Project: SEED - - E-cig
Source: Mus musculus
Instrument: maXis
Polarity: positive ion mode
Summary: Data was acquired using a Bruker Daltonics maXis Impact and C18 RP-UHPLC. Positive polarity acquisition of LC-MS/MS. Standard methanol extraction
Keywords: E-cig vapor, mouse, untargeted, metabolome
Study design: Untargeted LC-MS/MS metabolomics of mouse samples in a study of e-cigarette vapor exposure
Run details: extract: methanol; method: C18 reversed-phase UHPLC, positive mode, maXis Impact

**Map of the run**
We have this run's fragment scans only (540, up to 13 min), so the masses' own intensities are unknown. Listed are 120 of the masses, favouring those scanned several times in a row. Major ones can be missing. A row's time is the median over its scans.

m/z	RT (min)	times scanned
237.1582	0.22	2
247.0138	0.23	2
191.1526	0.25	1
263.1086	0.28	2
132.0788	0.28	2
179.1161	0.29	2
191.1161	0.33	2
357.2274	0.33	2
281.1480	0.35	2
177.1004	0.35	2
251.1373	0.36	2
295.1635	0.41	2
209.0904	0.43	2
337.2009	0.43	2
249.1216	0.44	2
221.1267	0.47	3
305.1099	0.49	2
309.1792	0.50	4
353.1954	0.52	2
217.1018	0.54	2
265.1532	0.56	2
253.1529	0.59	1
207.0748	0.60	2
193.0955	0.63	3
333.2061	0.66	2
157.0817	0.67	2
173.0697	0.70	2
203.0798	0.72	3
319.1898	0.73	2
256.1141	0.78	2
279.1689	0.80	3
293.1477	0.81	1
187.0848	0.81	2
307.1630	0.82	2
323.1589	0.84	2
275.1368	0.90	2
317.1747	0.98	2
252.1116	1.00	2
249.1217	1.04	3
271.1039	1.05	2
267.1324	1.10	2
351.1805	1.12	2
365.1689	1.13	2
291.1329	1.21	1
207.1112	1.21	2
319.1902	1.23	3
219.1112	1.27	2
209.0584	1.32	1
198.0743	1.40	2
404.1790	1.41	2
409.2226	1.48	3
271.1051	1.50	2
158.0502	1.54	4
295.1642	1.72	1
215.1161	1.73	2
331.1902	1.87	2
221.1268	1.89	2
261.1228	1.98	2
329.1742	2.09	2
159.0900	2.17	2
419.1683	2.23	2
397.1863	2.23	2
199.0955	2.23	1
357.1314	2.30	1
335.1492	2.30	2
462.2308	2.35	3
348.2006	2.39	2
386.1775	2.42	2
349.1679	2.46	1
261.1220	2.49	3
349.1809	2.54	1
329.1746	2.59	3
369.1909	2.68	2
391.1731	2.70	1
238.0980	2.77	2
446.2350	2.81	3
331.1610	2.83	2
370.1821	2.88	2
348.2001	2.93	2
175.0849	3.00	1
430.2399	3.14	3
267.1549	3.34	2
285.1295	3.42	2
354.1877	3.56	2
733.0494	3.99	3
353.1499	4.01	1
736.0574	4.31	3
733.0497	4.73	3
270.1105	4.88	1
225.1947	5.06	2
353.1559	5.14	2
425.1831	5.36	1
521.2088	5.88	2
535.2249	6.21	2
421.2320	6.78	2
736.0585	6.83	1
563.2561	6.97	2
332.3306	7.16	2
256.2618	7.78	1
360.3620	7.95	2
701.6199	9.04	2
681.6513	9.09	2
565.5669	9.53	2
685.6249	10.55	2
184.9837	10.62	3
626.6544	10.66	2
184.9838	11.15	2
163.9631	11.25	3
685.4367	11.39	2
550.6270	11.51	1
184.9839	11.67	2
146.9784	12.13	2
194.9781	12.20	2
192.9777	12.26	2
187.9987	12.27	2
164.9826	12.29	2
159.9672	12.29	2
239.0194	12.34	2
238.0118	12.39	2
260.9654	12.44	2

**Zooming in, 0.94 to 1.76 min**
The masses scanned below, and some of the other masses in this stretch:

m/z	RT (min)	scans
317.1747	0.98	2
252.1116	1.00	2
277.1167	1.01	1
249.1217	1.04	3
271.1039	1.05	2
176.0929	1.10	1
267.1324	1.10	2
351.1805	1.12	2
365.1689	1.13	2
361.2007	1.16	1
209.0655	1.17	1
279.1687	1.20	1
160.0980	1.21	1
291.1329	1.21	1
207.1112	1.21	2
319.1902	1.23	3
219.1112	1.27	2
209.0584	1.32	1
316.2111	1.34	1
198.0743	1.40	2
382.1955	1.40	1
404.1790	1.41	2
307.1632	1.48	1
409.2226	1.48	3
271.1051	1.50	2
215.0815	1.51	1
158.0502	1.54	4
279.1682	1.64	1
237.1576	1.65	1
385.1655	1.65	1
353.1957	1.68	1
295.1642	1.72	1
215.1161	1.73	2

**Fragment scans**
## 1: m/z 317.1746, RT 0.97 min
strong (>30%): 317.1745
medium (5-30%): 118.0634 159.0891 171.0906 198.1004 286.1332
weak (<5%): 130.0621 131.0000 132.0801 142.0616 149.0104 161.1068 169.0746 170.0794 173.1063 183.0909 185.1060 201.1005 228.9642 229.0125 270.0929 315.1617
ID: Neutral losses: CH5N to 286.1332. Small ions: 169.0746 C11H9N2+, 118.0634 C8H8N+. Formula: undetermined. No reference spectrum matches.

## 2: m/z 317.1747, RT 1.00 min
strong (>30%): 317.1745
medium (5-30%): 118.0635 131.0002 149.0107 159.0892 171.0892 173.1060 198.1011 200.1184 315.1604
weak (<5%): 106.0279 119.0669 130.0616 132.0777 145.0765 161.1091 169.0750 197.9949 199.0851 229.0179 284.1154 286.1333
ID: Possibly a dimer of the ion at 159.0892. Neutral losses: CH5N to 286.1333. Small ions: 171.0892 C11H11N2+, 118.0635 C8H8N+. Formula: undetermined. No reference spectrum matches.

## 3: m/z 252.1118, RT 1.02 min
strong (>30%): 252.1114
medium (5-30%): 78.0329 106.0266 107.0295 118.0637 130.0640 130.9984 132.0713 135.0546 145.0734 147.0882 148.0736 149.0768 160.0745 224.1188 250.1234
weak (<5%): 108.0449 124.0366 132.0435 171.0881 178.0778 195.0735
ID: Small ions: 148.0736 C9H10NO+, 118.0637 C8H8N+, 78.0329 C5H4N+. Formula: undetermined. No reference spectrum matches.

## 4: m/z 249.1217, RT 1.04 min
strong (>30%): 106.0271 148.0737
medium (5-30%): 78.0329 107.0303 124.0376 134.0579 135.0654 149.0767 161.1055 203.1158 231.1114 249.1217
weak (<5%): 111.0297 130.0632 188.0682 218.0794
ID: Likely formula C13H16N2O3 ([M+H]+, ion C13H17N2O3+).
Fragment ions: 78.0329 C5H4N+; 106.0271 C6H4NO+; 124.0376 C6H6NO2+; 134.0579 C8H8NO+; 148.0737 C9H10NO+; 161.1055 C10H13N2+; 188.0682 C11H10NO2+; 203.1158 C12H15N2O+; 218.0794 C12H12NO3+; 249.1217 precursor

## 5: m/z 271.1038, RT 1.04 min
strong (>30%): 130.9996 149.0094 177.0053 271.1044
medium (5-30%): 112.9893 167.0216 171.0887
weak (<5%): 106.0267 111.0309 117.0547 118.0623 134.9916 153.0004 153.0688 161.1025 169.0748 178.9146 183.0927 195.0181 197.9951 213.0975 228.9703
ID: Elutes with scan 4, and the two masses fit one molecule, C13H16N2O3, as [M+H]+ there and [M+Na]+ here. From this scan alone: Reads as metal adduct ion.

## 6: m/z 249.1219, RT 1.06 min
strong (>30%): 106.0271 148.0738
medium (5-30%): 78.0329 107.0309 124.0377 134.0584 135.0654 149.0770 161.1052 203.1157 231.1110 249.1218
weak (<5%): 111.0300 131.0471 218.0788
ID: Likely formula C13H16N2O3 ([M+H]+, ion C13H17N2O3+).
Fragment ions: 78.0329 C5H4N+; 106.0271 C6H4NO+; 124.0377 C6H6NO2+; 131.0471 C9H7O+; 134.0584 C8H8NO+; 148.0738 C9H10NO+; 161.1052 C10H13N2+; 203.1157 C12H15N2O+; 218.0788 C12H12NO3+; 231.1110 C13H15N2O2+; 249.1218 precursor

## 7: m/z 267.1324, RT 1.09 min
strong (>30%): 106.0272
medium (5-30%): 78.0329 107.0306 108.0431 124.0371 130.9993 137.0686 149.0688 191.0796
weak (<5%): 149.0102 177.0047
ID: Small ions: 149.0688 C8H9N2O+, 108.0431 C6H6NO+, 106.0272 C6H4NO+, 78.0329 C5H4N+. Formula: undetermined. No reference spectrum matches.

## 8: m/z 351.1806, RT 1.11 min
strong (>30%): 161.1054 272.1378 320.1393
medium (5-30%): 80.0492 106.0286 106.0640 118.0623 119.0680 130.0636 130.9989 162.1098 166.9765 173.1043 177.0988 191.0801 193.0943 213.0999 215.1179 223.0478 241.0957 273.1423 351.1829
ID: Neutral losses: CH5N to 320.1393. Small ions: 161.1054 C10H13N2+, 106.0640 C7H8N+. Formula: undetermined. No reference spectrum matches.

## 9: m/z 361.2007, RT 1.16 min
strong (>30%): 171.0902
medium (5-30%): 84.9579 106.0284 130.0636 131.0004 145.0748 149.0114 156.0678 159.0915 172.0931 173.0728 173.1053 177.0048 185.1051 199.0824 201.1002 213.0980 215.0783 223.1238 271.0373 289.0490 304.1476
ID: Small ions: 173.1053 C11H13N2+, 171.0902 C11H11N2+, 145.0748 C9H9N2+. Formula: undetermined. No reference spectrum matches.

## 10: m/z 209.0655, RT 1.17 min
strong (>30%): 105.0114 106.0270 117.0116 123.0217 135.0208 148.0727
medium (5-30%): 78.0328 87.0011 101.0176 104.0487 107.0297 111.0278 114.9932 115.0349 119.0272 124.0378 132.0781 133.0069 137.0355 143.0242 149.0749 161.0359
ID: Best ion formula, uncertain: C11H10N2NaO+. Another ion of the same compound would help confirm this. Some main peaks are unassigned, so the spectrum may be mixed.

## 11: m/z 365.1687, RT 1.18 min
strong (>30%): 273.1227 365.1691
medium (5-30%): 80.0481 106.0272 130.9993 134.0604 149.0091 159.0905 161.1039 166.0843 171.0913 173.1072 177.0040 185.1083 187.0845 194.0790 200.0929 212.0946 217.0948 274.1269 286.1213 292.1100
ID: Neutral losses: C6H12O6 to 185.1083. Small ions: 80.0481 C5H6N+. Formula: undetermined. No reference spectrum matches.

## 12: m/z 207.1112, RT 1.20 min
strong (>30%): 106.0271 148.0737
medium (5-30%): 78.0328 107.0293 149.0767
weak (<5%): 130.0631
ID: Likely formula C11H14N2O2 ([M+H]+, ion C11H15N2O2+).
Possible structures for C11H14N2O2 [M+H]+ (probability): N-methyl-N-(4-oxo-4-pyridin-3-ylbutyl)formamide, CN(C=O)CCCC(=O)c1cccnc1 44%; not listed 56%
Fragment ions: 78.0328 C5H4N+; 106.0271 C6H4NO+; 148.0737 C9H10NO+

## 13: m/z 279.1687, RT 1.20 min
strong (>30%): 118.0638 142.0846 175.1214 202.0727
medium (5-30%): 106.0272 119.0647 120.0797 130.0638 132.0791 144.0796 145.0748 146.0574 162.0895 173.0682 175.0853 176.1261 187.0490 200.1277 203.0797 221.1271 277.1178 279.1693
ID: Small ions: 145.0748 C9H9N2+, 144.0796 C10H10N+, 142.0846 C7H12NO2+, 132.0791 C9H10N+, 120.0797 C8H10N+, 118.0638 C8H8N+, 106.0272 C6H4NO+. Formula: undetermined. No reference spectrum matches.

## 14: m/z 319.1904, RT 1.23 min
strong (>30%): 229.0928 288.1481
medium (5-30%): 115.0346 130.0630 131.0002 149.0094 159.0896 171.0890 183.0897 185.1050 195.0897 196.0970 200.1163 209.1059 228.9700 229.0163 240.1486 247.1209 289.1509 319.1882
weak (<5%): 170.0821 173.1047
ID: Reads as calcium adduct ion (CaC16H29N3O+).

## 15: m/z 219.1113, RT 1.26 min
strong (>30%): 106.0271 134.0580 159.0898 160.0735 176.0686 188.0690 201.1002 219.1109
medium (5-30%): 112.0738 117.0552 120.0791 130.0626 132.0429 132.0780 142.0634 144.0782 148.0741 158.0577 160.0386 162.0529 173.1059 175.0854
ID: Best ion formula, uncertain: C12H15N2O2+.
Fragment ions: 106.0271 C6H4NO+; 112.0738 C6H10NO+; 117.0552 C8H7N+•; 120.0791 C8H10N+; 132.0429 C8H6NO+; 134.0580 C8H8NO+; 142.0634 C10H8N+; 144.0782 C10H10N+; 148.0741 C9H10NO+; 158.0577 C10H8NO+; 159.0898 C10H11N2+; 160.0735 C10H10NO+; 162.0529 C9H8NO2+; 173.1059 C11H13N2+; 175.0854 C10H11N2O+; 176.0686 C10H10NO2+; 188.0690 C11H10NO2+; 201.1002 C12H13N2O+; 219.1109 precursor

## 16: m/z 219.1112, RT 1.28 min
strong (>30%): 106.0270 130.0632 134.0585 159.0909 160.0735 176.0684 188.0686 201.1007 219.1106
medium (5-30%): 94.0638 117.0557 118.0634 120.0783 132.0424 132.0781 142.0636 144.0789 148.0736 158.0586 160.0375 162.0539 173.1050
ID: Best ion formula, uncertain: C12H15N2O2+.
Fragment ions: 94.0638 C6H8N+; 106.0270 C6H4NO+; 117.0557 C8H7N+•; 118.0634 C8H8N+; 132.0424 C8H6NO+; 134.0585 C8H8NO+; 142.0636 C10H8N+; 144.0789 C10H10N+; 148.0736 C9H10NO+; 158.0586 C10H8NO+; 160.0375 C9H6NO2+; 160.0735 C10H10NO+; 162.0539 C9H8NO2+; 173.1050 C11H13N2+; 176.0684 C10H10NO2+; 188.0686 C11H10NO2+; 201.1007 C12H13N2O+; 219.1106 precursor

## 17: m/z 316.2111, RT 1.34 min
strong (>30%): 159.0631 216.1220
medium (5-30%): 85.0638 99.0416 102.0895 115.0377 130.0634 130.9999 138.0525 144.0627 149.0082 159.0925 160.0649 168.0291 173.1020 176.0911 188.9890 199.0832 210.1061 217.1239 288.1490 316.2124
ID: Small ions: 159.0631 C7H11O4+, 115.0377 C5H7O3+, 85.0638 C5H9O+. Formula: undetermined. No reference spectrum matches.

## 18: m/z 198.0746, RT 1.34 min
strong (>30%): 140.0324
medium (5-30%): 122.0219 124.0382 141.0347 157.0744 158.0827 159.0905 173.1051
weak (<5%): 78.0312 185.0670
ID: Small ions: 140.0324 C6H6NO3+, 124.0382 C6H6NO2+. Candidate ion formulas, none certain: C9H12NO4+ 0.41. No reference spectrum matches.

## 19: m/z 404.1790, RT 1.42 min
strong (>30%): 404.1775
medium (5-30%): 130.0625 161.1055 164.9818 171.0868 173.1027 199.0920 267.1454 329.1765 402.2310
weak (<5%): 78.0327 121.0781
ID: Small ions: 161.1055 C10H13N2+, 78.0327 C5H4N+. Formula: undetermined. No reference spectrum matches.

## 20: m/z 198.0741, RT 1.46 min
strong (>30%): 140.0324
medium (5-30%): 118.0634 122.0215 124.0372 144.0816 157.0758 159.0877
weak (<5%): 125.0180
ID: Likely formula C9H11NO4 ([M+H]+, ion C9H12NO4+).
Possible structures for C9H11NO4 [M+H]+ (probability): O=C(OCCCO)c1cccnc1O (in silico) 7%; COCCOC(=O)c1cccnc1O (in silico) 5%; not listed 88%
Fragment ions: 118.0634 C8H8N+; 122.0215 C6H4NO2+; 124.0372 C6H6NO2+; 140.0324 C6H6NO3+

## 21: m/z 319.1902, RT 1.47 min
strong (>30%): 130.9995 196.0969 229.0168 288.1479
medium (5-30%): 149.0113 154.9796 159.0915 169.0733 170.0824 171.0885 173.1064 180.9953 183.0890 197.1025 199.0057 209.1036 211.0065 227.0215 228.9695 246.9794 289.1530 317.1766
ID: Reads as calcium adduct ion (CaC16H29N3O+).

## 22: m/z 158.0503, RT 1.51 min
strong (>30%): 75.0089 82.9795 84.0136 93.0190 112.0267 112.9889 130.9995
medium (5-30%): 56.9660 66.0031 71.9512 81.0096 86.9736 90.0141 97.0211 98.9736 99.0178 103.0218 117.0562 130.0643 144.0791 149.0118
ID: Formula: undetermined. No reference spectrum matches.

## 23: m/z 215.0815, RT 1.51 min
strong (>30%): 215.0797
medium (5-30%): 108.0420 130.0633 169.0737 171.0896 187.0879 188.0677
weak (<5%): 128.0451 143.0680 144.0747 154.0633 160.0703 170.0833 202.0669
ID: Formula: undetermined. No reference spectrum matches.

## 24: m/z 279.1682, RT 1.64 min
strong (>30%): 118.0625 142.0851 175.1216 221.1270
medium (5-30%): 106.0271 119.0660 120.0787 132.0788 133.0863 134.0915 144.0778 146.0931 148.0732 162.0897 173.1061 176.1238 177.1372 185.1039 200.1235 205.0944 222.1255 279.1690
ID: Small ions: 142.0851 C7H12NO2+, 132.0788 C9H10N+, 106.0271 C6H4NO+. Formula: undetermined. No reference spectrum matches.

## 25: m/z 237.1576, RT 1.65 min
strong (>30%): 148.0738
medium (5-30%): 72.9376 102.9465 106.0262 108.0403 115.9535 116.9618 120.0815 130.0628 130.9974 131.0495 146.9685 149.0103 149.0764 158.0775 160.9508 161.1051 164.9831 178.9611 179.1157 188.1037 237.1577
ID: Best ion formula, uncertain: C13H21N2O2+.
Fragment ions: 148.0738 C9H10NO+; 161.1051 C10H13N2+; 179.1157 C10H15N2O+; 237.1577 precursor

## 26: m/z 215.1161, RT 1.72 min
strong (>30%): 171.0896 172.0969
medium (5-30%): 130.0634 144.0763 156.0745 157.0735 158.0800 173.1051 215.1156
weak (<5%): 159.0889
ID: Likely formula C13H14N2O ([M+H]+, ion C13H15N2O+).
Fragment ions: 157.0735 C10H9N2+; 159.0889 C10H11N2+; 171.0896 C11H11N2+; 172.0969 C11H12N2+•; 173.1051 C11H13N2+; 215.1156 precursor

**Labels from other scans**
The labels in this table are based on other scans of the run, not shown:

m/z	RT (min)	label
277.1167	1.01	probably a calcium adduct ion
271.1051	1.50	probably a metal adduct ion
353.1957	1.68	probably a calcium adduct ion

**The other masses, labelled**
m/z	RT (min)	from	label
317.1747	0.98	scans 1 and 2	unlabelled
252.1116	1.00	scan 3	unlabelled
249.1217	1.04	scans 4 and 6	probably C13H16N2O3 [M+H]+
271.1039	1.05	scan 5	probably a metal adduct ion
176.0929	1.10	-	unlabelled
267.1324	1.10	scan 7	unlabelled
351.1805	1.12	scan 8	unlabelled
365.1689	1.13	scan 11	unlabelled
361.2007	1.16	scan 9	unlabelled
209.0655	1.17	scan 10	tentatively C11H10N2NaO+ (the spectrum may be mixed)
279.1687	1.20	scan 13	unlabelled
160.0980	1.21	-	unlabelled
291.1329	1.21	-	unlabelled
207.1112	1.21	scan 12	probably C11H14N2O2 [M+H]+
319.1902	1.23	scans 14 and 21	probably a calcium adduct ion
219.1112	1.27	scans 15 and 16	tentatively C12H15N2O2+
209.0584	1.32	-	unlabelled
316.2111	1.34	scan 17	unlabelled
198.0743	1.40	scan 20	probably C9H11NO4 [M+H]+
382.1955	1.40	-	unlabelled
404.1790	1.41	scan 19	unlabelled
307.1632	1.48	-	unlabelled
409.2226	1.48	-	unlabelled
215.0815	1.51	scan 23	unlabelled
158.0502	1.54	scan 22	unlabelled
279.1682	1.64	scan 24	unlabelled
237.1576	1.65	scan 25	tentatively C13H21N2O2+
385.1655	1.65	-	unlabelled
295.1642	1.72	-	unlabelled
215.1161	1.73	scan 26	probably C13H14N2O [M+H]+